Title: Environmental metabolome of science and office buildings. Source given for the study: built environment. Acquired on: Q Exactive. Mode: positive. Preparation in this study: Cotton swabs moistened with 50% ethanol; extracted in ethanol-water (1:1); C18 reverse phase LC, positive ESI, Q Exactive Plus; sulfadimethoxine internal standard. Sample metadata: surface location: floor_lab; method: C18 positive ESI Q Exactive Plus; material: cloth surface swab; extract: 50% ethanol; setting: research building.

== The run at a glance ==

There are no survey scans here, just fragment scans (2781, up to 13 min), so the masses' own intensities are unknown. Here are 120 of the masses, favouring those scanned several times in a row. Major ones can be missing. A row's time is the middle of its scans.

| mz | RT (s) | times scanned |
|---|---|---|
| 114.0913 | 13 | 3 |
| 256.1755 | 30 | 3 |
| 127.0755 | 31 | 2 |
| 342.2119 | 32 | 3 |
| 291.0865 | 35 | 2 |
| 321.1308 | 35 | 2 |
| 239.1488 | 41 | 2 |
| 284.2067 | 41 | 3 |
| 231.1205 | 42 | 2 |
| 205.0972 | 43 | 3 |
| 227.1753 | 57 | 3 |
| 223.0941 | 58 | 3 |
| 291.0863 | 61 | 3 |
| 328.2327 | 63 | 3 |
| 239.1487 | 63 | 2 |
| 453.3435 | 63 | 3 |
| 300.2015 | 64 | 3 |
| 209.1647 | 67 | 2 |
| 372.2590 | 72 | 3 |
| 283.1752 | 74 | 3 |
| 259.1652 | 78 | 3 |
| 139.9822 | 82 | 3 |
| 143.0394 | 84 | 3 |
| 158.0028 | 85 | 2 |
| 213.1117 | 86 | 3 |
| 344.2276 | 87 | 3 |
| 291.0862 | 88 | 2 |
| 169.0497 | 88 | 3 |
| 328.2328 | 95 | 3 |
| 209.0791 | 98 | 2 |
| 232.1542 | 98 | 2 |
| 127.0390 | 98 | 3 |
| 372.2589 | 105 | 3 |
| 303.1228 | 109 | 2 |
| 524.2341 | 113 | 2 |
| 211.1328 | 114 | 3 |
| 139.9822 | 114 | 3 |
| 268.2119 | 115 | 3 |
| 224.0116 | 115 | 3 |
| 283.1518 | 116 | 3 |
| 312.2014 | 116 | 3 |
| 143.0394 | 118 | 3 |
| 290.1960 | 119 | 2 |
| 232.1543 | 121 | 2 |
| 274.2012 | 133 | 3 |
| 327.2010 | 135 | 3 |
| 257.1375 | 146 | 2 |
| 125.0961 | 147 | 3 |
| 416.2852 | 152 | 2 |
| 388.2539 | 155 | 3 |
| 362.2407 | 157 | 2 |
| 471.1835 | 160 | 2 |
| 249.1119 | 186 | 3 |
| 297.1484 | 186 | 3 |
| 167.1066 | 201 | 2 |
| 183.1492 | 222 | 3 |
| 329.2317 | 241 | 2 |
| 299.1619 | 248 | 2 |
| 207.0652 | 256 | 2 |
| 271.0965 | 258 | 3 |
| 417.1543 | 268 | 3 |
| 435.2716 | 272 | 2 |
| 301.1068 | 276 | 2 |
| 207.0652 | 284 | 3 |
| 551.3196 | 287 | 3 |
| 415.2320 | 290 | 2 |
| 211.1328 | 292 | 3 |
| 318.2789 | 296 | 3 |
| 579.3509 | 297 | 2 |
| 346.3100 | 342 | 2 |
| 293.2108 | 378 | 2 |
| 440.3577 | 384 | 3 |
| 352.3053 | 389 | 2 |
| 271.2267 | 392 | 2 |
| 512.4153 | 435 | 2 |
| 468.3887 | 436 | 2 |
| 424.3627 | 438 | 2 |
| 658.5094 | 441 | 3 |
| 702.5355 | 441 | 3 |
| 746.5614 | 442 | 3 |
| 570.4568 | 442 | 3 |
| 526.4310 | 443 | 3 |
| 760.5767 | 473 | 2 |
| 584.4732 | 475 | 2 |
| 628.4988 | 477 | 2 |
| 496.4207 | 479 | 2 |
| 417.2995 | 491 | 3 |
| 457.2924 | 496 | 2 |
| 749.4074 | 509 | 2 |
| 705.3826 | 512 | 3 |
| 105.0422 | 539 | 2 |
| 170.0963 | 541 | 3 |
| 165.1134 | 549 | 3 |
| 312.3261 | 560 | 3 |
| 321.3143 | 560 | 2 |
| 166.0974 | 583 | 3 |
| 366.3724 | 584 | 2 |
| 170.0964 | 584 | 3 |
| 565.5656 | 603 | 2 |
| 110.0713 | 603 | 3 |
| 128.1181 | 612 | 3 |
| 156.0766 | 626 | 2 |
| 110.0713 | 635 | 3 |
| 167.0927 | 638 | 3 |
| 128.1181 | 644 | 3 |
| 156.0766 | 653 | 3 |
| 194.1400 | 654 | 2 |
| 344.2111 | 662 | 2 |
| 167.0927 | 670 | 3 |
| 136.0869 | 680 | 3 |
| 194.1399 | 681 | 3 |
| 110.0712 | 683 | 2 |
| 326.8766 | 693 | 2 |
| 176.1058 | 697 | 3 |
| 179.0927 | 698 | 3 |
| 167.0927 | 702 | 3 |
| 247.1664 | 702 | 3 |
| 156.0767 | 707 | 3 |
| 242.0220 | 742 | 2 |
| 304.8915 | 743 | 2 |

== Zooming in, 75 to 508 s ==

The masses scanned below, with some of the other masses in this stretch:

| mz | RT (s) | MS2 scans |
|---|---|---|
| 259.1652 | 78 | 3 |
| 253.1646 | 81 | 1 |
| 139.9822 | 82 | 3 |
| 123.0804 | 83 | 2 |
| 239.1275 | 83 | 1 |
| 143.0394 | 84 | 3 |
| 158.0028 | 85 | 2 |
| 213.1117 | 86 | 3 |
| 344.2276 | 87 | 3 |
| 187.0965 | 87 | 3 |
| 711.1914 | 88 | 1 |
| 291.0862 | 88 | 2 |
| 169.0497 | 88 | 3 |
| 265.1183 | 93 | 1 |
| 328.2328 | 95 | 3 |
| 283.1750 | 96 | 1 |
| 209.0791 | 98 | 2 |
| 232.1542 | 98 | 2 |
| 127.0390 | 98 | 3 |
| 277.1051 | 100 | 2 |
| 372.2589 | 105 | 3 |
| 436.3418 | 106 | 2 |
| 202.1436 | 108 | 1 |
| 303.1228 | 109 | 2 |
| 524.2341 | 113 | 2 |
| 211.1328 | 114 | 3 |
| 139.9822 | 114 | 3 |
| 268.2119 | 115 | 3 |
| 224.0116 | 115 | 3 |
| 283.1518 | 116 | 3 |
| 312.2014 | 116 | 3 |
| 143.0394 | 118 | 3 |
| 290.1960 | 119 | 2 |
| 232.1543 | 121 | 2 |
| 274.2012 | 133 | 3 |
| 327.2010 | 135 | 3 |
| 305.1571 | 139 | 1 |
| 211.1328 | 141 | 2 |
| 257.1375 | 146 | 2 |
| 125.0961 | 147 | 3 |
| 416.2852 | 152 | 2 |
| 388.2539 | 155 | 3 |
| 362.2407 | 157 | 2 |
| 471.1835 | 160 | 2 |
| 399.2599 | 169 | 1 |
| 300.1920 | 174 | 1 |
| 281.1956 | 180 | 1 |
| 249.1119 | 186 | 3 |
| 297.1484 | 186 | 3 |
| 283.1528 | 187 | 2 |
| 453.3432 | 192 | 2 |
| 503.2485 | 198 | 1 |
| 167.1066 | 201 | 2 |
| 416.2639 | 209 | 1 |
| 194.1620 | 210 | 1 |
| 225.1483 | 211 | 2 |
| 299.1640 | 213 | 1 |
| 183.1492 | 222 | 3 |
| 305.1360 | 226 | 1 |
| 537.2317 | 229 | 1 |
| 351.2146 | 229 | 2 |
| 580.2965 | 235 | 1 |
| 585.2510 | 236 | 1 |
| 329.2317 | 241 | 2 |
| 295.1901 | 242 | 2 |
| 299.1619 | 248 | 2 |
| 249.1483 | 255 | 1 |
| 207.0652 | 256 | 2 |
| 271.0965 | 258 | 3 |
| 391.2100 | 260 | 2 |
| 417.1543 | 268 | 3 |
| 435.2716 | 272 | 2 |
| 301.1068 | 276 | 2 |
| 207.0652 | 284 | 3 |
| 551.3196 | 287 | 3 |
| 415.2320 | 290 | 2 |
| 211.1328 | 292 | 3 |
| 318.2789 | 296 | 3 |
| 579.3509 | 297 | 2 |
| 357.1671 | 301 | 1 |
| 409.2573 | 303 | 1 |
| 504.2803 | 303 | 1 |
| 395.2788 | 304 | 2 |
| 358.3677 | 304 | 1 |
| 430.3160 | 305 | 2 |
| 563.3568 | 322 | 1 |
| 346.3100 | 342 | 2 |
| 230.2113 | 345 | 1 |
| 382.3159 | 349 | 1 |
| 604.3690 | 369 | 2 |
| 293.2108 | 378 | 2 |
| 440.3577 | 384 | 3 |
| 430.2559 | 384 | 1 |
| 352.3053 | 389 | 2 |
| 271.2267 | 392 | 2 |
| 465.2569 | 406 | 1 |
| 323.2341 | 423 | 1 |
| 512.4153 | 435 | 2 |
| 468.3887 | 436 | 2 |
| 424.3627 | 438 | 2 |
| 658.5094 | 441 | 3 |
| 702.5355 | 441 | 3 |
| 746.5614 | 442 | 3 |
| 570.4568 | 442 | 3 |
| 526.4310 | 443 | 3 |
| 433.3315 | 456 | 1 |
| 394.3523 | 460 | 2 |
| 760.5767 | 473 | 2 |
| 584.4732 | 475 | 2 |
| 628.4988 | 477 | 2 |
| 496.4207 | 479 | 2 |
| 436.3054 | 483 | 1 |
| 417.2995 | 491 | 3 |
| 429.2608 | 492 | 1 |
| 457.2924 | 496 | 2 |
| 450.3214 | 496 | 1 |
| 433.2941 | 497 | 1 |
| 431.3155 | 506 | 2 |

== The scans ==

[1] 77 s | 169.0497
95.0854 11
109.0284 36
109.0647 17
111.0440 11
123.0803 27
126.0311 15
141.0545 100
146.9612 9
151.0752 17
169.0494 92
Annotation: Ion C8H9O4+, likely [M+H]+ of C8H8O4; structure open. Estimated probability 0.98.
Candidates for C8H8O4 [M+H]+, with the chance of each:
  2,6-Dimethoxyquinone, COC1=CC(=O)C=C(OC)C1=O 0.18
  2,5-Dimethoxy-1,4-benzoquinone, COC1=CC(=O)C(OC)=CC1=O 0.14
  4,5-dimethoxycyclohexa-3,5-diene-1,2-dione, COC1=CC(=O)C(=O)C=C1OC 0.05
  3,5-dimethoxycyclohexa-3,5-diene-1,2-dione, COC1=CC(=O)C(=O)C(OC)=C1 0.04
  something else 0.59
Fragment ions:
  m/z 109.0284 C6H5O2+ (C2H4O2 lost)
  m/z 111.0440 C6H7O2+ (C2H2O2 lost)
  m/z 126.0311 C6H6O3+•
  m/z 141.0545 C7H9O3+ (CO lost)
  m/z 169.0494 precursor

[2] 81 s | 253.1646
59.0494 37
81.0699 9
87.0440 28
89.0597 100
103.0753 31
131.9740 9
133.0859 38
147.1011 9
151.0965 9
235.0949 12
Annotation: Ion C11H25O6+, likely [M+H]+ of C11H24O6; structure open. Estimated probability 0.98. Class: Organooxygen compounds.
Fragment ions:
  m/z 59.0494 C3H7O+
  m/z 81.0699 C6H9+
  m/z 87.0440 C4H7O2+
  m/z 89.0597 C4H9O2+
  m/z 103.0753 C5H11O2+
  m/z 133.0859 C6H13O3+
  m/z 147.1011 C7H15O3+
  m/z 151.0965 C6H15O4+

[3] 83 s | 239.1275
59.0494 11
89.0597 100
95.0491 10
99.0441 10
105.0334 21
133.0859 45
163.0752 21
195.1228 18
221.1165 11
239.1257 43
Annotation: Ion C13H19O4+, likely [M+H]+ of C13H18O4; structure open. Estimated probability 0.80.
Fragment ions:
  m/z 59.0494 C3H7O+
  m/z 89.0597 C4H9O2+
  m/z 95.0491 C6H7O+
  m/z 99.0441 C5H7O2+
  m/z 105.0334 C7H5O+
  m/z 133.0859 C6H13O3+
  m/z 163.0752 C10H11O2+ (C3H8O2 lost)
  m/z 221.1165 C13H17O3+ (H2O lost)
  m/z 239.1257 precursor

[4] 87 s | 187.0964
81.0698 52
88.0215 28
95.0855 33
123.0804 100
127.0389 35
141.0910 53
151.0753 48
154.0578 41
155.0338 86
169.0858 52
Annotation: Ion formula C9H15O4+; adduct and structure open. Estimated probability 1.00.
Fragment ions:
  m/z 81.0698 C6H9+
  m/z 95.0855 C7H11+ (C2H4O4 lost)
  m/z 123.0804 C8H11O+ (CH2O2 + H2O lost)
  m/z 127.0389 C6H7O3+ (C3H8O lost)
  m/z 141.0910 C8H13O2+ (CH2O2 lost)
  m/z 151.0753 C9H11O2+ (2 H2O lost)
  m/z 169.0858 C9H13O3+ (H2O lost)

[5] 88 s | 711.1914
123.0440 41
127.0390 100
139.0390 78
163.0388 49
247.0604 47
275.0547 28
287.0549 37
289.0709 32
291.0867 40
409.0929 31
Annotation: Ion C35H35O16+, likely [M+H]+ of C35H34O16; structure open. Estimated probability 0.97. Class: Flavonoids.
Candidates for C35H34O16 [M+H]+, with the chance of each:
  Oc1cc(O)c2c(c1)OC(c1ccc(O)c(O)c1)C(OC1OCC(O)C(O)C1O)C2c1c(O)cc(O)c2c1OC(c1ccc(O)c(O)c1)C(O)C2 (in silico) 0.16
  Oc1cc(O)c2c(c1)OC(c1ccc(O)c(O)c1)C(O)C2c1c(OC2OCC(O)C(O)C2O)cc(O)c2c1OC(c1ccc(O)c(O)c1)C(O)C2 0.06
  something else 0.78
Fragment ions:
  m/z 123.0440 C7H7O2+
  m/z 127.0390 C6H7O3+
  m/z 139.0390 C7H7O3+
  m/z 163.0388 C9H7O3+
  m/z 247.0604 C13H11O5+
  m/z 275.0547 C14H11O6+
  m/z 287.0549 C15H11O6+
  m/z 289.0709 C15H13O6+
  m/z 291.0867 C15H15O6+

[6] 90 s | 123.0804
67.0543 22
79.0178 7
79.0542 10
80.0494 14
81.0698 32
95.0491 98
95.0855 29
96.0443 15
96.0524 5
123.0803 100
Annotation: Ion C8H11O+, likely [M+H]+ of C8H10O; structure open. Estimated probability 0.93.
Candidates for C8H10O [M+H]+, with the chance of each:
  4-Ethylphenol, CCc1ccc(O)cc1 0.17
  2-Ethylphenol, CCc1ccccc1O 0.05
  3-Ethylphenol, CCc1cccc(O)c1 0.05
  something else 0.73
Fragment ions:
  m/z 67.0543 C5H7+ (C3H4O lost)
  m/z 79.0178 C5H3O+ (C3H8 lost)
  m/z 79.0542 C6H7+ (C2H4O lost)
  m/z 81.0698 C6H9+ (C2H2O lost)
  m/z 95.0491 C6H7O+ (C2H4 lost)
  m/z 95.0855 C7H11+ (CO lost)
  m/z 123.0803 precursor

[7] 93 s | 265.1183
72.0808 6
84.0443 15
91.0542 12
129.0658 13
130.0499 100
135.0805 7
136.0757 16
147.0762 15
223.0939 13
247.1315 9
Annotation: Formula C13H16N2O4, ion [M+H]+. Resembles Phenylacetylglutamine (NC(=O)CCC(NC(=O)Cc1ccccc1)C(=O)O) but not peak for peak; possibly an isomer.
Fragment ions:
  m/z 84.0443 C4H6NO+
  m/z 91.0542 C7H7+
  m/z 129.0658 C5H9N2O2+
  m/z 130.0499 C5H8NO3+
  m/z 136.0757 C8H10NO+
  m/z 147.0762 C5H11N2O3+

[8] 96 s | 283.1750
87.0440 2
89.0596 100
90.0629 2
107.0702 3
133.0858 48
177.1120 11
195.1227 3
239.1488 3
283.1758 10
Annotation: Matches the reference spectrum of Hexaethylene glycol. Formula C12H26O7, ion [M+H]+, structure OCCOCCOCCOCCOCCOCCO. No standard was run, so an isomer is possible.
Fragment ions:
  m/z 87.0440 C4H7O2+
  m/z 89.0596 C4H9O2+ (*CCOCCO)
  m/z 133.0858 C6H13O3+ (*CCOCCOCCO)
  m/z 177.1120 C8H17O4+ (*CCOCCOCCOCCO)
  m/z 195.1227 C8H19O5+ (*OCCOCCOCCOCCO)
  m/z 239.1488 C10H23O6+ (C2H4O lost)
  m/z 283.1758 precursor

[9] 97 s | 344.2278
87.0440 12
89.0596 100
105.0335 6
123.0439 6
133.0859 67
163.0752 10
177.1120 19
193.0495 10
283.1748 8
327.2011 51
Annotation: heptaethylene glycol, OCCOCCOCCOCCOCCOCCOCCO; C14H30O8, [M+NH4]+. No standard was run. Estimated probability 0.94. Class: Organooxygen compounds.
Candidates for C14H30O8 [M+NH4]+, with the chance of each:
  heptaethylene glycol, OCCOCCOCCOCCOCCOCCOCCO 0.94
  something else 0.06
Fragment ions:
  m/z 87.0440 C4H7O2+
  m/z 89.0596 C4H9O2+ (*CCOCCO)
  m/z 105.0335 C7H5O+
  m/z 123.0439 C7H7O2+
  m/z 133.0859 C6H13O3+ (*CCOCCOCCO)
  m/z 163.0752 C10H11O2+
  m/z 177.1120 C8H17O4+ (*CCOCCOCCOCCO)
  m/z 283.1748 C12H27O7+ (*OCCOCCOCCOCCOCCOCCO)
  m/z 327.2011 C14H31O8+ (NH3 lost)

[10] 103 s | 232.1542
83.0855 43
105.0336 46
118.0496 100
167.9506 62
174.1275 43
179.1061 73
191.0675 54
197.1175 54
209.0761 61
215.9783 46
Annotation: Ion formula C11H22NO4+; adduct and structure open. Estimated probability 0.96.
Fragment ions:
  m/z 83.0855 C6H11+
  m/z 105.0336 C7H5O+
  m/z 179.1061 C11H15O2+ (2 H2O + NH3 lost)
  m/z 197.1175 C11H17O3+ (H2O + NH3 lost)

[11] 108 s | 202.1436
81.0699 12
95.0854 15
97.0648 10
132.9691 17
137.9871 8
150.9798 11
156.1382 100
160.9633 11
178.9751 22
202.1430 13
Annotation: Ion formula C10H20NO3+; adduct and structure open. Estimated probability 1.00.
Fragment ions:
  m/z 81.0699 C6H9+
  m/z 95.0854 C7H11+
  m/z 97.0648 C6H9O+
  m/z 156.1382 C9H18NO+ (CH2O2 lost)
  m/z 202.1430 precursor

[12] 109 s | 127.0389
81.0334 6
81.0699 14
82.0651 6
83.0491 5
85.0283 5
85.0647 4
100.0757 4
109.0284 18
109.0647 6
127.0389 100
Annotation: Ion formula C6H7O3+; adduct and structure open. Estimated probability 1.00.
Fragment ions:
  m/z 81.0334 C5H5O+ (CH2O2 lost)
  m/z 83.0491 C5H7O+ (CO2 lost)
  m/z 85.0283 C4H5O2+ (C2H2O lost)
  m/z 109.0284 C6H5O2+ (H2O lost)
  m/z 127.0389 precursor

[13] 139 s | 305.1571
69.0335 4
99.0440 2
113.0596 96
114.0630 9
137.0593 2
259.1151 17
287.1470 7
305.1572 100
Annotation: [M+Na]+ of C12H26O7, probably Hexaethylene glycol, OCCOCCOCCOCCOCCOCCO. Estimated probability 0.79. Class: Organooxygen compounds. This ion alone may not settle the call.
Fragment ions:
  m/z 69.0335 C4H5O+
  m/z 113.0596 C6H9O2+
  m/z 259.1151 C10H20NaO6+ (C2H6O lost)
  m/z 287.1470 C12H24NaO6+ (H2O lost)
  m/z 305.1572 precursor

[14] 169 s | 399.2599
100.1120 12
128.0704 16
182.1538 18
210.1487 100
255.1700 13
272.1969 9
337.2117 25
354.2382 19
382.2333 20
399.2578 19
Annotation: Ion C19H35N4O5+, likely [M+H]+ of C19H34N4O5; structure open. Estimated probability 0.87. Class: Carboxylic acids and derivatives.
Fragment ions:
  m/z 100.1120 C6H14N+
  m/z 128.0704 C6H10NO2+
  m/z 182.1538 C11H20NO+
  m/z 210.1487 C12H20NO2+
  m/z 255.1700 C13H23N2O3+
  m/z 272.1969 C13H26N3O3+
  m/z 337.2117 C18H29N2O4+ (CH6N2O lost)
  m/z 354.2382 C18H32N3O4+ (CH3NO lost)
  m/z 382.2333 C19H32N3O5+ (NH3 lost)
  m/z 399.2578 precursor

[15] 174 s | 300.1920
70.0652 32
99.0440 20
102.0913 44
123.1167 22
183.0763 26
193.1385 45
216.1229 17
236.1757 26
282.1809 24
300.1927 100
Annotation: Mass differences fit H2O to 282.1809, CH2O2 + H2O to 236.1757. Small ions: 123.1167 C9H15+, 102.0913 C5H12NO+, 99.0440 C5H7O2+, 70.0652 C4H8N+. Formula: undetermined. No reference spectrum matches.

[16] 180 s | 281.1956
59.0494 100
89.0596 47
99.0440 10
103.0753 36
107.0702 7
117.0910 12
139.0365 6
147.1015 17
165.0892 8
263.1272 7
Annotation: Ion C13H29O6+, likely [M+H]+ of C13H28O6; structure open. Estimated probability 0.96. Class: Organooxygen compounds.
Fragment ions:
  m/z 59.0494 C3H7O+
  m/z 89.0596 C4H9O2+
  m/z 99.0440 C5H7O2+
  m/z 103.0753 C5H11O2+
  m/z 107.0702 C4H11O3+
  m/z 117.0910 C6H13O2+
  m/z 147.1015 C7H15O3+

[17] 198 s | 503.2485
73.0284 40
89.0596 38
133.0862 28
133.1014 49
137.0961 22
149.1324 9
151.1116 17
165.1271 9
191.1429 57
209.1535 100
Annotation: Ion C24H39O11+, likely [M+H]+ of C24H38O11; structure open. Estimated probability 0.94. Class: Fatty Acyls.
Candidates for C24H38O11 [M+H]+, with the chance of each:
  CC1=C(C=CC(C)OC2OC(COC3OCC(O)C(O)C3O)C(O)C(O)C2O)C(C)(C)CC(=O)C1 0.24
  CC1=CC(=O)CC(C)(C)C1C=CC(C)OC1OC(COC2OC(CO)C(O)C2O)C(O)C(O)C1O 0.07
  CC1=C(C=CC(C)OC2OC(CO)C(O)C(O)C2OC2OCC(O)(CO)C2O)C(C)(C)CC(=O)C1 0.05
  3-Oxo-alpha-ionol 9-[apiosyl-(1->6)-glucoside], CC1=CC(=O)CC(C)(C)C1C=CC(C)OC1OC(COC2OCC(O)(CO)C2O)C(O)C(O)C1O 0.03
  something else 0.61
Fragment ions:
  m/z 73.0284 C3H5O2+
  m/z 89.0596 C4H9O2+
  m/z 133.0862 C6H13O3+
  m/z 133.1014 C10H13+
  m/z 137.0961 C9H13O+
  m/z 149.1324 C11H17+
  m/z 151.1116 C10H15O+
  m/z 165.1271 C11H17O+
  m/z 191.1429 C13H19O+
  m/z 209.1535 C13H21O2+

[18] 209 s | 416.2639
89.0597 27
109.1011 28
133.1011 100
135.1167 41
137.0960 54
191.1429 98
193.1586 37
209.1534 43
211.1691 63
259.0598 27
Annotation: Ion C21H38NO7+, likely [M+NH4]+ of C21H34O7; structure open. Estimated probability 0.89.
Fragment ions:
  m/z 89.0597 C4H9O2+
  m/z 109.1011 C8H13+
  m/z 133.1011 C10H13+
  m/z 135.1167 C10H15+
  m/z 137.0960 C9H13O+
  m/z 191.1429 C13H19O+
  m/z 193.1586 C13H21O+
  m/z 209.1534 C13H21O2+
  m/z 211.1691 C13H23O2+

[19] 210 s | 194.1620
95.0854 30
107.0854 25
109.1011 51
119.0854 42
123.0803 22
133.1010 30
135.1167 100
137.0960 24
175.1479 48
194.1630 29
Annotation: Ion C13H21O+, likely [M+H]+ of C13H20O; structure open. The selected precursor is its M+1 isotope peak. Estimated probability 0.93.

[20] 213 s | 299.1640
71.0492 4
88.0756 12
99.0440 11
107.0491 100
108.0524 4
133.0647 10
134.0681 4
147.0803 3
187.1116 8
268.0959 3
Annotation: Ion C19H23O3+, likely [M+H]+ of C19H22O3; structure open. Estimated probability 0.86.
Candidates for C19H22O3 [M+H]+, with the chance of each:
  1,7-bis(4-hydroxyphenyl)-(6E)-6-hepten-3-ol, Oc1ccc(C=CCCC(O)CCc2ccc(O)cc2)cc1 0.12
  something else 0.88
Fragment ions:
  m/z 99.0440 C5H7O2+
  m/z 107.0491 C7H7O+
  m/z 133.0647 C9H9O+
  m/z 187.1116 C13H15O+

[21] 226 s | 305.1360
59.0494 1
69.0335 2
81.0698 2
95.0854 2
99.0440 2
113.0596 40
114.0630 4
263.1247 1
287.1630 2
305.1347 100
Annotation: Ion C15H22NaO5+, likely [M+Na]+ of C15H22O5; structure open. Estimated probability 0.90.
Fragment ions:
  m/z 69.0335 C4H5O+
  m/z 95.0854 C7H11+
  m/z 113.0596 C6H9O2+
  m/z 305.1347 precursor

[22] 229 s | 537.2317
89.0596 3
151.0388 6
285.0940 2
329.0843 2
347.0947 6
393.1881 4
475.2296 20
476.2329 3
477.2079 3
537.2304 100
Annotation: Ion C25H38NaO11+, likely [M+Na]+ of C25H38O11; structure open. Estimated probability 0.97.
Candidates for C25H38O11 [M+Na]+, with the chance of each:
  CC1=CC(=O)CC(C)(C)C1C=CC(C)OC1OC(COC(=O)CC(C)(O)CC(=O)O)C(O)C(O)C1O (in silico) 0.07
  CC1=CC(=O)CC(C)(C)C1C=CC(C)OC1OC(CO)C(O)C(OC(=O)CC(C)(O)CC(=O)O)C1O (in silico) 0.05
  something else 0.88
Fragment ions:
  m/z 89.0596 C4H9O2+
  m/z 151.0388 C8H7O3+
  m/z 285.0940 C11H18NaO7+
  m/z 329.0843 C12H18NaO9+
  m/z 347.0947 C12H20NaO10+
  m/z 393.1881 C19H30NaO7+
  m/z 475.2296 C24H36NaO8+ (CH2O3 lost)
  m/z 477.2079 C23H34NaO9+ (C2H4O2 lost)
  m/z 537.2304 precursor

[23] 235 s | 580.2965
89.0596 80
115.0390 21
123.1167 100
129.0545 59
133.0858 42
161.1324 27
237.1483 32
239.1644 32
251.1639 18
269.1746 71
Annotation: Ion C26H46NO13+, likely [M+NH4]+ of C26H42O13; structure open. Estimated probability 0.95.
Fragment ions:
  m/z 89.0596 C4H9O2+
  m/z 115.0390 C5H7O3+
  m/z 123.1167 C9H15+
  m/z 129.0545 C6H9O3+
  m/z 133.0858 C6H13O3+
  m/z 161.1324 C12H17+
  m/z 237.1483 C14H21O3+
  m/z 239.1644 C14H23O3+
  m/z 251.1639 C15H23O3+
  m/z 269.1746 C15H25O4+

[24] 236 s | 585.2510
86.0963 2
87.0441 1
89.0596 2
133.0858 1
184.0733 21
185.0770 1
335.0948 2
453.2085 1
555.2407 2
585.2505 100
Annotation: Elutes with scan 23, and together they fit one molecule, C26H42O13, as [M+NH4]+ there and [M+Na]+ here. Going by this scan only: Small ions: 89.0596 C4H9O2+, 87.0441 C4H7O2+, 86.0963 C5H12N+. Formula: undetermined. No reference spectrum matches.

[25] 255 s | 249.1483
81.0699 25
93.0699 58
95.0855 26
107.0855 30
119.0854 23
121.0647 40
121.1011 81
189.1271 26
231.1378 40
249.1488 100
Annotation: Ion formula C15H21O3+; adduct and structure open. Estimated probability 1.00.
Fragment ions:
  m/z 81.0699 C6H9+
  m/z 93.0699 C7H9+
  m/z 95.0855 C7H11+
  m/z 107.0855 C8H11+
  m/z 119.0854 C9H11+
  m/z 121.0647 C8H9O+
  m/z 121.1011 C9H13+
  m/z 189.1271 C13H17O+ (C2H4O2 lost)
  m/z 231.1378 C15H19O2+ (H2O lost)
  m/z 249.1488 precursor

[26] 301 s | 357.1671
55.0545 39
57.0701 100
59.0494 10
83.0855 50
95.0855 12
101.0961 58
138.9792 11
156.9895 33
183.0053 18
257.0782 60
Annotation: Ion C14H30O8P+, likely [M+H]+ of C14H29O8P; structure open. Estimated probability 0.87.
Candidates for C14H29O8P [M+H]+, with the chance of each:
  CCCCOCCOP(=O)(OCCOCCCC)OCC(=O)O (in silico) 0.15
  something else 0.85
Fragment ions:
  m/z 55.0545 C4H7+
  m/z 57.0701 C4H9+
  m/z 59.0494 C3H7O+
  m/z 83.0855 C6H11+
  m/z 95.0855 C7H11+
  m/z 101.0961 C6H13O+
  m/z 138.9792 C2H4O5P+
  m/z 156.9895 C2H6O6P+
  m/z 183.0053 C4H8O6P+
  m/z 257.0782 C8H18O7P+

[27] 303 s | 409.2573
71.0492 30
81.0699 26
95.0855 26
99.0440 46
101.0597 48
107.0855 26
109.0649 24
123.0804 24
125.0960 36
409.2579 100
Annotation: Small ions: 125.0960 C8H13O+, 123.0804 C8H11O+, 109.0649 C7H9O+, 107.0855 C8H11+, 101.0597 C5H9O2+, 99.0440 C5H7O2+, 95.0855 C7H11+, 81.0699 C6H9+, 71.0492 C4H7O+. Candidate ion formulas, none certain: C23H37O6+, score 0.38. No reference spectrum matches. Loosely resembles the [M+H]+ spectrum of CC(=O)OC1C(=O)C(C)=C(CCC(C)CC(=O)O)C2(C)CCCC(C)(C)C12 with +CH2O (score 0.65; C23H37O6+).

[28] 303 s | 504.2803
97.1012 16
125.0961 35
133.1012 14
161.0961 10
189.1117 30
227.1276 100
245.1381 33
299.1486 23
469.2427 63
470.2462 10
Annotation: Ion formula probably C24H42NO10+.
Fragment ions:
  m/z 97.1012 C7H13+
  m/z 125.0961 C8H13O+
  m/z 133.1012 C10H13+
  m/z 161.0961 C11H13O+
  m/z 189.1117 C9H17O4+
  m/z 227.1276 C12H19O4+
  m/z 245.1381 C12H21O5+
  m/z 299.1486 C15H23O6+
  m/z 469.2427 C24H37O9+ (H2O + NH3 lost)

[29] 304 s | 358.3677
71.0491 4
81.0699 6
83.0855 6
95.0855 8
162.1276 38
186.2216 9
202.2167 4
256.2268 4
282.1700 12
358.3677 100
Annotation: Ion formula probably C22H48NO2+. A better scan would help confirm this.

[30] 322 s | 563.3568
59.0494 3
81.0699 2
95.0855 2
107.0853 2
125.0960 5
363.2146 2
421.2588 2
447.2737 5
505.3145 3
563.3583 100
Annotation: Level 4: C32H51O8+.
Fragment ions:
  m/z 59.0494 C3H7O+
  m/z 81.0699 C6H9+
  m/z 95.0855 C7H11+
  m/z 107.0853 C8H11+
  m/z 125.0960 C8H13O+
  m/z 421.2588 C24H37O6+
  m/z 447.2737 C26H39O6+
  m/z 505.3145 C29H45O7+ (C3H6O lost)
  m/z 563.3583 precursor

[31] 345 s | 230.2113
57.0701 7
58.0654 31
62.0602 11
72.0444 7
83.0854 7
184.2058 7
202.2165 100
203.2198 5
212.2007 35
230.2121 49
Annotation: Ion C13H28NO2+, likely [M+H]+ of C13H27NO2; structure open. Estimated probability 0.91.
Fragment ions:
  m/z 57.0701 C4H9+
  m/z 58.0654 C3H8N+
  m/z 62.0602 C2H8NO+
  m/z 72.0444 C3H6NO+
  m/z 83.0854 C6H11+
  m/z 184.2058 C12H26N+ (CH2O2 lost)
  m/z 202.2165 C12H28NO+ (CO lost)
  m/z 212.2007 C13H26NO+ (H2O lost)
  m/z 230.2121 precursor

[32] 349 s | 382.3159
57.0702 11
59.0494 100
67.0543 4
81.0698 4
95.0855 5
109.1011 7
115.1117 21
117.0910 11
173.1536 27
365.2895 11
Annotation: Ion C19H44NO6+, likely [M+NH4]+ of C19H40O6; structure open. Estimated probability 0.94.
Candidates for C19H40O6 [M+NH4]+, with the chance of each:
  5,8,11,14-tetramethyl-4,7,10,13,16-pentaoxaicosan-2-ol, CCCCOCC(C)OCC(C)OCC(C)OCC(C)OCC(C)O 0.21
  CCCCOC(C)COC(C)COC(C)COC(C)COC(C)CO 0.10
  CC(C)COC(C)COC(C)COC(C)COC(C)COC(C)CO 0.06
  something else 0.63
Fragment ions:
  m/z 57.0702 C4H9+
  m/z 59.0494 C3H7O+
  m/z 81.0698 C6H9+
  m/z 95.0855 C7H11+
  m/z 109.1011 C8H13+
  m/z 115.1117 C7H15O+
  m/z 117.0910 C6H13O2+
  m/z 173.1536 C10H21O2+
  m/z 365.2895 C19H41O6+ (NH3 lost)

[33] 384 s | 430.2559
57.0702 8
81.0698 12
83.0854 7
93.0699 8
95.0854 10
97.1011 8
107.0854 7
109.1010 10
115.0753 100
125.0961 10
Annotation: Ion C18H41NO8P+, likely [M+NH4]+ of C18H37O8P; structure open. Estimated probability 0.91. Class: Organic phosphoric acids and derivatives. This ion alone may not settle the call.
Fragment ions:
  m/z 57.0702 C4H9+
  m/z 81.0698 C6H9+
  m/z 83.0854 C6H11+
  m/z 93.0699 C7H9+
  m/z 95.0854 C7H11+
  m/z 97.1011 C7H13+
  m/z 107.0854 C8H11+
  m/z 109.1010 C8H13+
  m/z 115.0753 C6H11O2+
  m/z 125.0961 C8H13O+

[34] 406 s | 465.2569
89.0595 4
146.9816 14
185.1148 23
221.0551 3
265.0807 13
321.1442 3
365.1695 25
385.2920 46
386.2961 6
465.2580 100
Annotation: Ion C20H43NaO8P+, likely [M+Na]+ of C20H43O8P; structure open. Estimated probability 0.96. Class: Organic phosphoric acids and derivatives.
Candidates for C20H43O8P [M+Na]+, with the chance of each:
  CCCCOCCOCCOP(=O)(OCCOCCCC)OCCOCCCC (in silico) 0.17
  CCCCCCCCCCCCOCCOCCOCCOCCOP(=O)(O)O 0.03
  something else 0.80
Fragment ions:
  m/z 89.0595 C4H9O2+
  m/z 146.9816 C2H5NaO4P+
  m/z 185.1148 C8H18NaO3+
  m/z 221.0551 C6H15NaO5P+
  m/z 265.0807 C8H19NaO6P+
  m/z 321.1442 C12H27NaO6P+
  m/z 365.1695 C14H31NaO7P+
  m/z 385.2920 C20H42NaO5+ (HPO3 lost)
  m/z 465.2580 precursor

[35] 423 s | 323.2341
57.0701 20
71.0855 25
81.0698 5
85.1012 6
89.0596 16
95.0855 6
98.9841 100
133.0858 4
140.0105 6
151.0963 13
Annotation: Ion C16H36O4P+, likely [M+H]+ of C16H35O4P; structure open. Estimated probability 0.94. Class: Organic phosphoric acids and derivatives.
Fragment ions:
  m/z 57.0701 C4H9+
  m/z 71.0855 C5H11+
  m/z 81.0698 C6H9+
  m/z 85.1012 C6H13+
  m/z 95.0855 C7H11+
  m/z 98.9841 H4O4P+

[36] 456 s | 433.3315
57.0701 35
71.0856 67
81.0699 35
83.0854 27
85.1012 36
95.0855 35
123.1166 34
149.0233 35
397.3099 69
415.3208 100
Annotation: Ion formula C27H45O4+; adduct and structure open. Estimated probability 1.00. Class: Steroids and steroid derivatives.
Fragment ions:
  m/z 57.0701 C4H9+
  m/z 71.0856 C5H11+
  m/z 81.0699 C6H9+
  m/z 83.0854 C6H11+
  m/z 85.1012 C6H13+
  m/z 95.0855 C7H11+
  m/z 123.1166 C9H15+
  m/z 149.0233 C8H5O3+
  m/z 397.3099 C27H41O2+ (2 H2O lost)
  m/z 415.3208 C27H43O3+ (H2O lost)

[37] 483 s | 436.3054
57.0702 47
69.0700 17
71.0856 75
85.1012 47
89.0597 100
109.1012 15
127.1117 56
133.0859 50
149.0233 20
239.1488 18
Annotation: Ion formula C25H42NO5+; adduct and structure open. Estimated probability 0.91.
Fragment ions:
  m/z 57.0702 C4H9+
  m/z 69.0700 C5H9+
  m/z 71.0856 C5H11+
  m/z 85.1012 C6H13+
  m/z 109.1012 C8H13+
  m/z 127.1117 C8H15O+
  m/z 149.0233 C8H5O3+

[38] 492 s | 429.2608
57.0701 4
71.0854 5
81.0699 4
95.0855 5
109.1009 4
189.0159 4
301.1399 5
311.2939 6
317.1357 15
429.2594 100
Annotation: Ion C24H38NaO5+, likely [M+Na]+ of C24H38O5; structure open. Estimated probability 0.91.
Fragment ions:
  m/z 57.0701 C4H9+
  m/z 71.0854 C5H11+
  m/z 81.0699 C6H9+
  m/z 95.0855 C7H11+
  m/z 109.1009 C8H13+
  m/z 189.0159 C8H6NaO4+
  m/z 301.1399 C16H22NaO4+
  m/z 317.1357 C16H22NaO5+
  m/z 429.2594 precursor

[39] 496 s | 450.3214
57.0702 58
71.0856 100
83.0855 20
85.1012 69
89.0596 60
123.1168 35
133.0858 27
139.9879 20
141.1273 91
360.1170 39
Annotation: Ion formula C26H44NO5+; adduct and structure open. Estimated probability 0.98.
Fragment ions:
  m/z 57.0702 C4H9+
  m/z 71.0856 C5H11+
  m/z 83.0855 C6H11+
  m/z 85.1012 C6H13+
  m/z 123.1168 C9H15+
  m/z 141.1273 C9H17O+

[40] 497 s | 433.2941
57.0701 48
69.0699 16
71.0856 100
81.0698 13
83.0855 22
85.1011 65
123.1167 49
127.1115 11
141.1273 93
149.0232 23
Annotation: Ion formula C26H41O5+; adduct and structure open. Estimated probability 0.98. Class: Benzene and substituted derivatives.
Fragment ions:
  m/z 57.0701 C4H9+
  m/z 69.0699 C5H9+
  m/z 71.0856 C5H11+
  m/z 81.0698 C6H9+
  m/z 83.0855 C6H11+
  m/z 85.1011 C6H13+
  m/z 123.1167 C9H15+
  m/z 127.1115 C8H15O+
  m/z 141.1273 C9H17O+
  m/z 149.0232 C8H5O3+

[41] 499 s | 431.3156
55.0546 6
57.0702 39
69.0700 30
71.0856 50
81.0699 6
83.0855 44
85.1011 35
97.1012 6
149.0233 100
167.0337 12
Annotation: Ion C27H43O4+, likely [M+H]+ of C27H42O4; structure open. Estimated probability 0.84. Class: Benzene and substituted derivatives.
Candidates for C27H42O4 [M+H]+, with the chance of each:
  CCCCCC=CCCOC(=O)c1ccccc1C(=O)OCCCCCCCCCC (in silico) 0.15
  2-O-pent-4-enyl 1-O-tetradecyl benzene-1,2-dicarboxylate, C=CCCCOC(=O)c1ccccc1C(=O)OCCCCCCCCCCCCCC 0.05
  C=C(C)CCOC(=O)c1ccccc1C(=O)OCCCCCCCCCCCCCC 0.05
  something else 0.75
Fragment ions:
  m/z 55.0546 C4H7+
  m/z 57.0702 C4H9+
  m/z 69.0700 C5H9+
  m/z 71.0856 C5H11+
  m/z 81.0699 C6H9+
  m/z 83.0855 C6H11+
  m/z 85.1011 C6H13+
  m/z 97.1012 C7H13+
  m/z 149.0233 C8H5O3+
  m/z 167.0337 C8H7O4+

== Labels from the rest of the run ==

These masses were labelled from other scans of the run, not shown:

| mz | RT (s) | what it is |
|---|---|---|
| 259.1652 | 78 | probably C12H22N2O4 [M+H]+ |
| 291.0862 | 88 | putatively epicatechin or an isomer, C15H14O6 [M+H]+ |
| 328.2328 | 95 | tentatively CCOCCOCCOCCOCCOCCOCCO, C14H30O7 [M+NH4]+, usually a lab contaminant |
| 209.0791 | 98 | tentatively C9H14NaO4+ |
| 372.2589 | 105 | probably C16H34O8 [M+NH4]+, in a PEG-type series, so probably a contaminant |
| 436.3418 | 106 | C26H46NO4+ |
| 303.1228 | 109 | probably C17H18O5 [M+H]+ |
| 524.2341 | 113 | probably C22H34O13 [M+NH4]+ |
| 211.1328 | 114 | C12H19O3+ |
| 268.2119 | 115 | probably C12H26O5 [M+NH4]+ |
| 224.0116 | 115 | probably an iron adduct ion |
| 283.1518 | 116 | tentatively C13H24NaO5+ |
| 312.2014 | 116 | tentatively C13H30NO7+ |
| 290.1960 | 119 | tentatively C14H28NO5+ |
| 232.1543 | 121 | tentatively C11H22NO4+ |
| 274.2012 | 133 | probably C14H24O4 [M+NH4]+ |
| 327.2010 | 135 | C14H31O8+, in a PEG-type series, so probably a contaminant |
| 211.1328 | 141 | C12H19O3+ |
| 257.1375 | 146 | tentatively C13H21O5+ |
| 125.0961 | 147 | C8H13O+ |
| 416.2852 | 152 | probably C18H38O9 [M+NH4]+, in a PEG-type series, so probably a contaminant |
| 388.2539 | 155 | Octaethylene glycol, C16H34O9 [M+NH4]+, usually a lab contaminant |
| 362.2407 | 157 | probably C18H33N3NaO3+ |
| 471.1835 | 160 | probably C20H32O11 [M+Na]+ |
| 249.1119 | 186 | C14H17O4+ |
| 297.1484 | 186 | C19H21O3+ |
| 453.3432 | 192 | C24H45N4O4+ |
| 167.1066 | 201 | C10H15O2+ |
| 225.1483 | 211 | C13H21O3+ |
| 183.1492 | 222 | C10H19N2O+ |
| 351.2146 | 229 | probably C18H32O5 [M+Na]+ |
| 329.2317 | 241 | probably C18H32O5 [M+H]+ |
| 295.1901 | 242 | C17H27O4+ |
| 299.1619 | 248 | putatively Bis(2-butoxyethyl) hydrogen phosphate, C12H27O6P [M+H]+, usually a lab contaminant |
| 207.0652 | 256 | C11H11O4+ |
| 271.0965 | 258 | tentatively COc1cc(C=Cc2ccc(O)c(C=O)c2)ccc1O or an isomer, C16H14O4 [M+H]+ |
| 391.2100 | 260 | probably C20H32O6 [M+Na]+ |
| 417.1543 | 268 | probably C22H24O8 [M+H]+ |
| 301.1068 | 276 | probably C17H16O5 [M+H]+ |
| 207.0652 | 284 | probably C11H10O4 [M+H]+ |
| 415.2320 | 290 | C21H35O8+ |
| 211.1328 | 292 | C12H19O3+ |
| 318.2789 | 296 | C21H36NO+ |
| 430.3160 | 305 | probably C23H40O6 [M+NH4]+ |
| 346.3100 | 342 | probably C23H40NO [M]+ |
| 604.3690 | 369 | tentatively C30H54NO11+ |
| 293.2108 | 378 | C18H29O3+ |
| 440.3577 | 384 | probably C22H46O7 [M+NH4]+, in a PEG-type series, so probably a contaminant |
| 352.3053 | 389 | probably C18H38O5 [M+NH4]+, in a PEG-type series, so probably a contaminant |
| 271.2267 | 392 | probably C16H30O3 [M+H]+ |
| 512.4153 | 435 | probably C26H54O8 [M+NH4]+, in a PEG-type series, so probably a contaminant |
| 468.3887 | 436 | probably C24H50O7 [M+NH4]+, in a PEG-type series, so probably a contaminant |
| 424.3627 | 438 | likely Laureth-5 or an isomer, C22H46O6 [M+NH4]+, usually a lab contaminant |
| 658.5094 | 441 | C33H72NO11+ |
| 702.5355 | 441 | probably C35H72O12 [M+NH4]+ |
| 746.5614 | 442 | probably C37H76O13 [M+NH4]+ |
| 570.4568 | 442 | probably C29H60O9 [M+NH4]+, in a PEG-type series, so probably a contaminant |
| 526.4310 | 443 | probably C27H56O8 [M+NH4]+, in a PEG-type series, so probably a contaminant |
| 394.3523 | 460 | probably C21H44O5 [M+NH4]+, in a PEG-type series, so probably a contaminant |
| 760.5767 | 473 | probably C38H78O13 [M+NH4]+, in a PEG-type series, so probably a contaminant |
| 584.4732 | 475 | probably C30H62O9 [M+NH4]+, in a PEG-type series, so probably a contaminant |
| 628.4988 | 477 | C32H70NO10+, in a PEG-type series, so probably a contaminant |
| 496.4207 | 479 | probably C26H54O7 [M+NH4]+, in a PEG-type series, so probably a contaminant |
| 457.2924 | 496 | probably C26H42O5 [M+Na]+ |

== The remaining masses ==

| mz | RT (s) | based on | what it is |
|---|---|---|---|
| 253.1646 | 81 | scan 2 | probably C11H24O6 [M+H]+ |
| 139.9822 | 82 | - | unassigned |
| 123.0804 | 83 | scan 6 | probably C8H10O [M+H]+ |
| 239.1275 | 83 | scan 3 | probably C13H18O4 [M+H]+ |
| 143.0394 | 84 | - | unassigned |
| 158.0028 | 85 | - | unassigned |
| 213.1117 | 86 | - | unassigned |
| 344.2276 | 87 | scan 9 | heptaethylene glycol, C14H30O8 [M+NH4]+, usually a lab contaminant |
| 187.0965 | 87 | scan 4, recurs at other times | C9H15O4+ (perhaps background, or a peak's tail) |
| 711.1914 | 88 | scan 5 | probably C35H34O16 [M+H]+ |
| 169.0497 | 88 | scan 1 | probably C8H8O4 [M+H]+ |
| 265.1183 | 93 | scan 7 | tentatively Phenylacetylglutamine or an isomer, C13H16N2O4 [M+H]+ |
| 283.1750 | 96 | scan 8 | putatively Hexaethylene glycol, C12H26O7 [M+H]+, usually a lab contaminant |
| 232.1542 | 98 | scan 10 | C11H22NO4+ |
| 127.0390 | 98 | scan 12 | C6H7O3+ |
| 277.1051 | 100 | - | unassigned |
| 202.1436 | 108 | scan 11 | C10H20NO3+ |
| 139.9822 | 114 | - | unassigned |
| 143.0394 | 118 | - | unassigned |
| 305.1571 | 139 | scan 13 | likely Hexaethylene glycol, C12H26O7 [M+Na]+, usually a lab contaminant |
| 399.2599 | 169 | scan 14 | probably C19H34N4O5 [M+H]+ |
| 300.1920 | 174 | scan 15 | unassigned |
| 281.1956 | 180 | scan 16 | probably C13H28O6 [M+H]+ |
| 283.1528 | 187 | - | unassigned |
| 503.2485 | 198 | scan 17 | probably C24H38O11 [M+H]+ |
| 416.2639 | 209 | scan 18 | probably C21H34O7 [M+NH4]+ |
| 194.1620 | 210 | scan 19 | perhaps an isotope peak of C13H21O+ |
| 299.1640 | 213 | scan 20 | probably C19H22O3 [M+H]+ |
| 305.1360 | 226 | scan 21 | probably C15H22O5 [M+Na]+ |
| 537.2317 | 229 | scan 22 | probably C25H38O11 [M+Na]+ |
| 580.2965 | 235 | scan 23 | probably C26H42O13 [M+NH4]+ |
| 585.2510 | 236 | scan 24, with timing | probably [M+Na]+ of the molecule that gives 580.2965 (C26H42O13) |
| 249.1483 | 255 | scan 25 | C15H21O3+ |
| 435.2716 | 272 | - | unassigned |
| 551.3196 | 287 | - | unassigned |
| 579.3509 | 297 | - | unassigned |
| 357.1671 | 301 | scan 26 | probably C14H29O8P [M+H]+ |
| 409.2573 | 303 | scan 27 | unassigned |
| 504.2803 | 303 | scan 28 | tentatively C24H42NO10+ |
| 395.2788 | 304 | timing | probably [M+H-H2O]+ of the molecule that gives 430.3160 (C23H40O6) |
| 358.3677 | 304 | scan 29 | tentatively C22H48NO2+ |
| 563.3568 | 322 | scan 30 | C32H51O8+ |
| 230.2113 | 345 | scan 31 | probably C13H27NO2 [M+H]+ |
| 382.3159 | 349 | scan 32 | probably C19H40O6 [M+NH4]+, in a PEG-type series, so probably a contaminant |
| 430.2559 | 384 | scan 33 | probably C18H37O8P [M+NH4]+ |
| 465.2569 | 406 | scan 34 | probably C20H43O8P [M+Na]+ |
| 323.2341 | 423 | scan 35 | probably C16H35O4P [M+H]+ |
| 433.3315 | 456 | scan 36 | C27H45O4+ |
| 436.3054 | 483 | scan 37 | C25H42NO5+ |
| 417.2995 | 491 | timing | probably [M+H-H2O]+ of the molecule that gives 457.2924 (C26H42O5) |
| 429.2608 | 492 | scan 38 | probably C24H38O5 [M+Na]+ |
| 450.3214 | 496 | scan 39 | C26H44NO5+ |
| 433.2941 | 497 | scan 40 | C26H41O5+ |
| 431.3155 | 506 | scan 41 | probably C27H42O4 [M+H]+ |

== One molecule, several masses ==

- At 235 s, 2 masses probably come from one molecule, C26H42O13: 580.2965 [M+NH4]+ and 585.2510 [M+Na]+.
- At 305 s, 2 masses probably come from one molecule, C23H40O6: 430.3160 [M+NH4]+ and 395.2788 [M+H-H2O]+.
- At 496 s, 2 masses probably come from one molecule, C26H42O5: 457.2924 [M+Na]+ and 417.2995 [M+H-H2O]+.